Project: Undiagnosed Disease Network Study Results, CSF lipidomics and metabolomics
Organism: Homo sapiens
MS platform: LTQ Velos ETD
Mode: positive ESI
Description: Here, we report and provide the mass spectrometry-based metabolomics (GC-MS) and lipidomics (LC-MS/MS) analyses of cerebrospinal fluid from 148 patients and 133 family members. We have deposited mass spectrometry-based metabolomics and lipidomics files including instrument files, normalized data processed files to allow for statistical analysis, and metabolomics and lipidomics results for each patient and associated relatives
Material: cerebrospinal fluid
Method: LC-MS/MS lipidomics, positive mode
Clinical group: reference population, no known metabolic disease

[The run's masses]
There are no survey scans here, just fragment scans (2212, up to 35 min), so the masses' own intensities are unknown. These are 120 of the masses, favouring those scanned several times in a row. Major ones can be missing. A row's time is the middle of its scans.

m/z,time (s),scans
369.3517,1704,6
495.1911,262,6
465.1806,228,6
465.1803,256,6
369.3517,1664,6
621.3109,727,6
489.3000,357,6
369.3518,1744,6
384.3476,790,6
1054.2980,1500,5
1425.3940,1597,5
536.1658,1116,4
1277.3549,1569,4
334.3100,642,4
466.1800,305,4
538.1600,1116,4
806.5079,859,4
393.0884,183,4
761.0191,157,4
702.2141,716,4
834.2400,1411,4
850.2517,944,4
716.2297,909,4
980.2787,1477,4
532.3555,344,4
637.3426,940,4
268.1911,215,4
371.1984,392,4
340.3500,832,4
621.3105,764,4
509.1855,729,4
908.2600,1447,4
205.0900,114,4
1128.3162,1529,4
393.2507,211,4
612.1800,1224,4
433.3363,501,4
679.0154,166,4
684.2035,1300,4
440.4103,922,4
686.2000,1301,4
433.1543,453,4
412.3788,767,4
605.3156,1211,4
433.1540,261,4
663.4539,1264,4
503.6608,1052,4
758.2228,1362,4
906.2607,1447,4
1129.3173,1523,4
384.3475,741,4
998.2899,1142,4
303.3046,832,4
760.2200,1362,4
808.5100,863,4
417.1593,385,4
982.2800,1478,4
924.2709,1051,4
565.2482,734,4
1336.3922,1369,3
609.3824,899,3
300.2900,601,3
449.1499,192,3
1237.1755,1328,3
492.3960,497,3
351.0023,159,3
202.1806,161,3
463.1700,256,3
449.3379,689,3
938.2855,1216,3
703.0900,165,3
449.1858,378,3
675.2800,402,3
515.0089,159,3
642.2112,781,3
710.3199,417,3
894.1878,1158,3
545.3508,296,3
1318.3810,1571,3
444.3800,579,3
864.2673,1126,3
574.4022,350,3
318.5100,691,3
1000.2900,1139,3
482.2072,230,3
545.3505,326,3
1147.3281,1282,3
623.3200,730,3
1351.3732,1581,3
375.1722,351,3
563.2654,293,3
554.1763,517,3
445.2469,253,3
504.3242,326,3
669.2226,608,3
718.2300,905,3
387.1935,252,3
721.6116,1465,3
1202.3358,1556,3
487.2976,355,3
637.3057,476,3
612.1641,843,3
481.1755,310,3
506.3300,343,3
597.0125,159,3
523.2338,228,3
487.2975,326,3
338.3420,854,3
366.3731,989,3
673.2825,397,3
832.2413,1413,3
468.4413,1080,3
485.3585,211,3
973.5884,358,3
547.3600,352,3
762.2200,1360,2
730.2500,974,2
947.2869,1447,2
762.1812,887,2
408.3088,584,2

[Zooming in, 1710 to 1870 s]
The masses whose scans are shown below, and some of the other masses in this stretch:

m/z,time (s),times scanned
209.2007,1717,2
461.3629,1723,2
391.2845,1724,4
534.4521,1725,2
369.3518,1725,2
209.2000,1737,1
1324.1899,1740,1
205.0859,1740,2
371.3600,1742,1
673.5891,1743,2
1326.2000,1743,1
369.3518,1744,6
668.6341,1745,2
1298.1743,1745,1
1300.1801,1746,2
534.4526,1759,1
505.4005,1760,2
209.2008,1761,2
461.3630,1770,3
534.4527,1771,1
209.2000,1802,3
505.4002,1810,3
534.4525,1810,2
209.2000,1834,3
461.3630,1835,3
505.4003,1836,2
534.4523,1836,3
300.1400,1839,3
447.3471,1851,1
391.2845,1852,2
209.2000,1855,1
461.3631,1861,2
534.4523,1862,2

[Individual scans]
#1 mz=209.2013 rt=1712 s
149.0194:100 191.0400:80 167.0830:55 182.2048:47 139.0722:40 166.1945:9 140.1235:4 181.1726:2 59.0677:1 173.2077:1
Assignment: The ion is C13H25N2+. This scan alone may not settle the call. Much of the strong signal is not assigned to this ion.

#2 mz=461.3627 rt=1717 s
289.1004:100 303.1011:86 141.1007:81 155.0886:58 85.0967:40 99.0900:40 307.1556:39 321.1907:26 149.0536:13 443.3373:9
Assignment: Best ion formula, uncertain: C29H49O4+. This ion alone may not settle the call. Much of the strong signal is not assigned to this ion.

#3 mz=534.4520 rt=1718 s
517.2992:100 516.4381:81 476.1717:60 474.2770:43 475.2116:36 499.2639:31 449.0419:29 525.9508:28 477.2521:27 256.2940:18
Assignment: Best ion formula, uncertain: C33H60NO4+.

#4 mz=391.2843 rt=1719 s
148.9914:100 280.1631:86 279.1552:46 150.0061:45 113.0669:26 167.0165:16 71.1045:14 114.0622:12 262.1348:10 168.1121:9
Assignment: Best ion formula, uncertain: C24H39O4+. Much of the strong signal is not assigned to this ion.

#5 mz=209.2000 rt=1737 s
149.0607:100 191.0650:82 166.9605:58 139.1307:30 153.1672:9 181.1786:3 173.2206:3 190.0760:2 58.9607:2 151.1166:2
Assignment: Best ion formula, uncertain: C13H25N2+. This scan alone may not settle the call. Much of the strong signal is not assigned to this ion.

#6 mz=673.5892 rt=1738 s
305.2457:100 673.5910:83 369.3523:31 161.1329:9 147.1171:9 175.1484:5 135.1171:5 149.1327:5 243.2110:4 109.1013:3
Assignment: C45H78NaO2+; most likely C45H78O2 as [M+Na]+. No structure assigned. (p = 0.97). Likely class: Steroids and steroid derivatives.
Assigned peaks: 135.1171 C10H15+; 147.1171 C11H15+; 149.1327 C11H17+; 161.1329 C12H17+; 175.1484 C13H19+; 673.5910 precursor

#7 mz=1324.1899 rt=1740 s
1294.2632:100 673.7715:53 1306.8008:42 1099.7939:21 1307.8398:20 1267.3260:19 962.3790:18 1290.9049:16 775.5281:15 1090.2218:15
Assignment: The ion is C90H156NaO4+. This ion alone may not settle the call.

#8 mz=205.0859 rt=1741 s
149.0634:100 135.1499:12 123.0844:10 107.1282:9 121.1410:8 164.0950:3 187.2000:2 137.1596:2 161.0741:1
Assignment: Best ion formula, uncertain: C12H13O3+. This scan alone may not settle the call. Much of the strong signal is not assigned to this ion.

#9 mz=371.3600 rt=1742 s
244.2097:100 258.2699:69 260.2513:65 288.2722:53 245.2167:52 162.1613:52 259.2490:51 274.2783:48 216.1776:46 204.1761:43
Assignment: Low-mass fragments fit 162.1613 C7H20N3O+.

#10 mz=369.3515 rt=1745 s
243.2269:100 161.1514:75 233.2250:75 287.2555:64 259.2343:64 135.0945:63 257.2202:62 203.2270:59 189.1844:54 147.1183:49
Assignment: Best ion formula, uncertain: C27H45+. This scan alone may not settle the call. Much of the strong signal is not assigned to this ion.

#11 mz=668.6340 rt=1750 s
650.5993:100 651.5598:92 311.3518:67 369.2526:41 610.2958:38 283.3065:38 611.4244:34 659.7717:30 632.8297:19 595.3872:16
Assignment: Elutes with scan 6, and together they fit one molecule, C45H78O2, as [M+Na]+ there and [M+NH4]+ here. A weak lead: CE 18:1, C45H78O2, [M+NH4]+.

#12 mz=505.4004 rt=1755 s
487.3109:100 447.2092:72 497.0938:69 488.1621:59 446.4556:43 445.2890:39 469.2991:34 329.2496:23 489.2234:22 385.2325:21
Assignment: Best ion formula, uncertain: C30H53N2O4+. This scan alone may not settle the call. Much of the strong signal is not assigned to this ion.

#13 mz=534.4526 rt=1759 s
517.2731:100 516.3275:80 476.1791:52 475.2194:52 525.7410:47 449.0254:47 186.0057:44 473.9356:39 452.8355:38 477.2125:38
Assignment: Best ion formula, uncertain: C33H60NO4+. This scan alone may not settle the call.

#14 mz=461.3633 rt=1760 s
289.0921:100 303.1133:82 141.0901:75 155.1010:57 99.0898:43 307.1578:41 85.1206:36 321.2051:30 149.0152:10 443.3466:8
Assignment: Best ion formula, uncertain: C29H49O4+. This ion alone may not settle the call. Much of the strong signal is not assigned to this ion.

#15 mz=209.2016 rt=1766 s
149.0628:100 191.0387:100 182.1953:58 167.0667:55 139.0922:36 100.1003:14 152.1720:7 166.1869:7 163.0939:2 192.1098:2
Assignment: Best ion formula, uncertain: C13H25N2+. This scan alone may not settle the call. Much of the strong signal is not assigned to this ion.

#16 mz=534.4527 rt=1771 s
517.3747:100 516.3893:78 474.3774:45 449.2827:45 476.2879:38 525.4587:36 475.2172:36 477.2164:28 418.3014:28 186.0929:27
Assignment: Best ion formula, uncertain: C33H60NO4+. This scan alone may not settle the call. Much of the strong signal is not assigned to this ion.

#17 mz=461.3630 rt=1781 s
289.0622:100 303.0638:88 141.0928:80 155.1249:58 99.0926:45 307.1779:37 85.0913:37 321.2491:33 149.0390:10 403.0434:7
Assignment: Best ion formula, uncertain: C29H49O4+. This ion alone may not settle the call. Much of the strong signal is not assigned to this ion.

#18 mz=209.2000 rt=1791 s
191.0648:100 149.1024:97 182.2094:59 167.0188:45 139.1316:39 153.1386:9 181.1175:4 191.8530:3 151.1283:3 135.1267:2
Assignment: Best ion formula, uncertain: C13H25N2+. This scan alone may not settle the call. Much of the strong signal is not assigned to this ion.

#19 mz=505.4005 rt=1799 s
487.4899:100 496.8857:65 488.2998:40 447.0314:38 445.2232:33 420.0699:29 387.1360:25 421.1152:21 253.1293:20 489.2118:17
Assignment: Best ion formula, uncertain: C30H53N2O4+. This scan alone may not settle the call. Much of the strong signal is not assigned to this ion.

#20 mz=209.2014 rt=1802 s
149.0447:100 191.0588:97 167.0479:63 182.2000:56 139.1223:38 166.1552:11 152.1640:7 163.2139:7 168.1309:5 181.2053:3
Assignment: The ion is C13H25N2+. This scan alone may not settle the call. Much of the strong signal is not assigned to this ion.

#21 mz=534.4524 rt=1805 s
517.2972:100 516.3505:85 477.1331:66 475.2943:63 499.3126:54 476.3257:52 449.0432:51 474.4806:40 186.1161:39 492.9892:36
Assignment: Best ion formula, uncertain: C33H60NO4+. This scan alone may not settle the call. Much of the strong signal is not assigned to this ion.

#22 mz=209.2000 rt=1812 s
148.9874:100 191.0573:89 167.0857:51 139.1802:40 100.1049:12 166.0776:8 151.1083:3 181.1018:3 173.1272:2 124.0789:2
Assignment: Likely siloxane background ion. This scan alone may not settle the call. (p = 0.93)

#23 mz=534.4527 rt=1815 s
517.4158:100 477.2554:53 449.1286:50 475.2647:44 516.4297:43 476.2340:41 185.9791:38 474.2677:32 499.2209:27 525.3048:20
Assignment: Best ion formula, uncertain: C33H60NO4+. This scan alone may not settle the call.

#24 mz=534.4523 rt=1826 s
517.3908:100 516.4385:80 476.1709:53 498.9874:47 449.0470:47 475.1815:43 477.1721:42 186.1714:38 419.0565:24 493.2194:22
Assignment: Best ion formula, uncertain: C33H60NO4+. This scan alone may not settle the call.

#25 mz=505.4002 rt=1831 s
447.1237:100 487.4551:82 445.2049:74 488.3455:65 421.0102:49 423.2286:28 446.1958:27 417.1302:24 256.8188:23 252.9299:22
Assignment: Best ion formula, uncertain: C30H53N2O4+. This scan alone may not settle the call.

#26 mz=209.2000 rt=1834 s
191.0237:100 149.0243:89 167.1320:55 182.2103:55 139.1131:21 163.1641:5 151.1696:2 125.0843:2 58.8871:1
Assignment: Likely siloxane background ion. This scan alone may not settle the call. (p = 0.93)

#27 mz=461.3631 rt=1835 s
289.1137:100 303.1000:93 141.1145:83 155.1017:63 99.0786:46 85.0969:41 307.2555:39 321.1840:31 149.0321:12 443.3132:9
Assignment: Best ion formula, uncertain: C29H49O4+. This ion alone may not settle the call. Much of the strong signal is not assigned to this ion.

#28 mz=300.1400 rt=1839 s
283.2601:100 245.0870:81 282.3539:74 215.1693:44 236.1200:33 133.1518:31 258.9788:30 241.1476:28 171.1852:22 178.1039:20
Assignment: Unknown.

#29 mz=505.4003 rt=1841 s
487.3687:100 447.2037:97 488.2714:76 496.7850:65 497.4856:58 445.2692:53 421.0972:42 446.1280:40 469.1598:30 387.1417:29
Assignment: Best ion formula, uncertain: C30H53N2O4+. This scan alone may not settle the call. Much of the strong signal is not assigned to this ion.

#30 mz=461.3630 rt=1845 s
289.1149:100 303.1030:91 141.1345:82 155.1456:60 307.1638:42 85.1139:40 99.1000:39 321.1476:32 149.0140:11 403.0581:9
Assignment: Best ion formula, uncertain: C29H49O4+. This ion alone may not settle the call. Much of the strong signal is not assigned to this ion.

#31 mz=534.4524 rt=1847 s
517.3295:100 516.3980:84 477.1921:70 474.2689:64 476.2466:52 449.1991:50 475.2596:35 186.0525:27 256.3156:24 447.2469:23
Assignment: Best ion formula, uncertain: C33H60NO4+. This scan alone may not settle the call.

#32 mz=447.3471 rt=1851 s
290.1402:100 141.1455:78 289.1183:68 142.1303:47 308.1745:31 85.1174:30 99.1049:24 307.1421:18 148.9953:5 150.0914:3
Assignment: Best ion formula, uncertain: C28H47O4+. This scan alone may not settle the call. Much of the strong signal is not assigned to this ion.

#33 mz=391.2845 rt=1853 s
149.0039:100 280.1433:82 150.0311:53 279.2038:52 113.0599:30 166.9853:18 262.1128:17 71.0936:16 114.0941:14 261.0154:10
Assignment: Best ion formula, uncertain: C24H39O4+. This scan alone may not settle the call. Much of the strong signal is not assigned to this ion.

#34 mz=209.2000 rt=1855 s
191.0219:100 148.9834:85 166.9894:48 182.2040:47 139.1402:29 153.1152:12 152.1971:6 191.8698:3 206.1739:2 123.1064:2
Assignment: Likely siloxane background ion. This scan alone may not settle the call. (p = 0.92)

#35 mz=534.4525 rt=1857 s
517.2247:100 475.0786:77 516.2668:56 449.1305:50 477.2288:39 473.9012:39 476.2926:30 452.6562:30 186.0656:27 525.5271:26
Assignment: Best ion formula, uncertain: C33H60NO4+. This scan alone may not settle the call. Much of the strong signal is not assigned to this ion.

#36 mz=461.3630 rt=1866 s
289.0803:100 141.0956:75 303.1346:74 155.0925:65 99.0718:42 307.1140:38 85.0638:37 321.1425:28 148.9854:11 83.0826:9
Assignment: Best ion formula, uncertain: C29H49O4+. This ion alone may not settle the call. Much of the strong signal is not assigned to this ion.

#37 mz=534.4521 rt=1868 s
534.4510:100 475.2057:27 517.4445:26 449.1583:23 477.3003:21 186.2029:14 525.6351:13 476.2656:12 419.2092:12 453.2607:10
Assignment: Best ion formula, uncertain: C33H60NO4+. This scan alone may not settle the call.

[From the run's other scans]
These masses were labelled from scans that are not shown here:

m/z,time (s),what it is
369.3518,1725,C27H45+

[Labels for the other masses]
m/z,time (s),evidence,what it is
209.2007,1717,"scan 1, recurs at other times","probably C13H25N2+ (the spectrum may be mixed) (perhaps background, or a peak's tail)"
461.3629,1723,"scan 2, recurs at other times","tentatively C29H49O4+ (the spectrum may be mixed) (perhaps background, or a peak's tail)"
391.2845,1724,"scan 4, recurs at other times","tentatively C24H39O4+ (the spectrum may be mixed) (perhaps background, or a peak's tail)"
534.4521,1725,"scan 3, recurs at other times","tentatively C33H60NO4+ (perhaps background, or a peak's tail)"
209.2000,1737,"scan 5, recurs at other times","tentatively C13H25N2+ (the spectrum may be mixed) (perhaps background, or a peak's tail)"
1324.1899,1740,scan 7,probably C90H156NaO4+
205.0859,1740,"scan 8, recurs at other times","tentatively C12H13O3+ (the spectrum may be mixed) (perhaps background, or a peak's tail)"
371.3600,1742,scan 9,unlabelled
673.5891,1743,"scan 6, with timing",probably [M+Na]+ of the molecule that gives 668.6341 (tentatively CE 18:1)
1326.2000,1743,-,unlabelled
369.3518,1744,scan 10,tentatively C27H45+ (the spectrum may be mixed)
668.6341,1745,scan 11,"tentatively CE 18:1, C45H78O2 [M+NH4]+"
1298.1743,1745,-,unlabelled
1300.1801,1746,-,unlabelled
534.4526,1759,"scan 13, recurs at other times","tentatively C33H60NO4+ (perhaps background, or a peak's tail)"
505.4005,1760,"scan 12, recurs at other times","tentatively C30H53N2O4+ (the spectrum may be mixed) (perhaps background, or a peak's tail)"
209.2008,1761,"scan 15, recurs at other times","tentatively C13H25N2+ (the spectrum may be mixed) (perhaps background, or a peak's tail)"
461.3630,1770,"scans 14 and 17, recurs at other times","tentatively C29H49O4+ (the spectrum may be mixed) (perhaps background, or a peak's tail)"
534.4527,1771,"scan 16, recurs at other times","tentatively C33H60NO4+ (the spectrum may be mixed) (perhaps background, or a peak's tail)"
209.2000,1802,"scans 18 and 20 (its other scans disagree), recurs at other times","tentatively C13H25N2+ (the spectrum may be mixed) (perhaps background, or a peak's tail)"
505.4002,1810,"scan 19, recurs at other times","tentatively C30H53N2O4+ (the spectrum may be mixed) (perhaps background, or a peak's tail)"
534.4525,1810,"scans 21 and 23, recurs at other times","tentatively C33H60NO4+ (the spectrum may be mixed) (perhaps background, or a peak's tail)"
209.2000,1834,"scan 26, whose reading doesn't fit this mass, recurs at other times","unlabelled (perhaps background, or a peak's tail)"
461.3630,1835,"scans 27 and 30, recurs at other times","tentatively C29H49O4+ (the spectrum may be mixed) (perhaps background, or a peak's tail)"
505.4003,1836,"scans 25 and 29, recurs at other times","tentatively C30H53N2O4+ (perhaps background, or a peak's tail)"
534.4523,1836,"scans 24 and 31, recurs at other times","tentatively C33H60NO4+ (perhaps background, or a peak's tail)"
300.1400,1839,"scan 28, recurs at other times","unlabelled (perhaps background, or a peak's tail)"
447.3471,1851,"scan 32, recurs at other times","tentatively C28H47O4+ (the spectrum may be mixed) (perhaps background, or a peak's tail)"
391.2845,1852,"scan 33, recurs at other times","tentatively C24H39O4+ (the spectrum may be mixed) (perhaps background, or a peak's tail)"
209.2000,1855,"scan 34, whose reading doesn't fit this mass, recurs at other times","unlabelled (perhaps background, or a peak's tail)"
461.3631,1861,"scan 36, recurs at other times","tentatively C29H49O4+ (the spectrum may be mixed) (perhaps background, or a peak's tail)"
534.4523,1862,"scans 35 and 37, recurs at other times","tentatively C33H60NO4+ (the spectrum may be mixed) (perhaps background, or a peak's tail)"

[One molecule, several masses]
- At 1745 s, 2 masses probably come from one molecule, tentatively CE 18:1 (C45H78O2): 668.6341 [M+NH4]+ and 673.5891 [M+Na]+.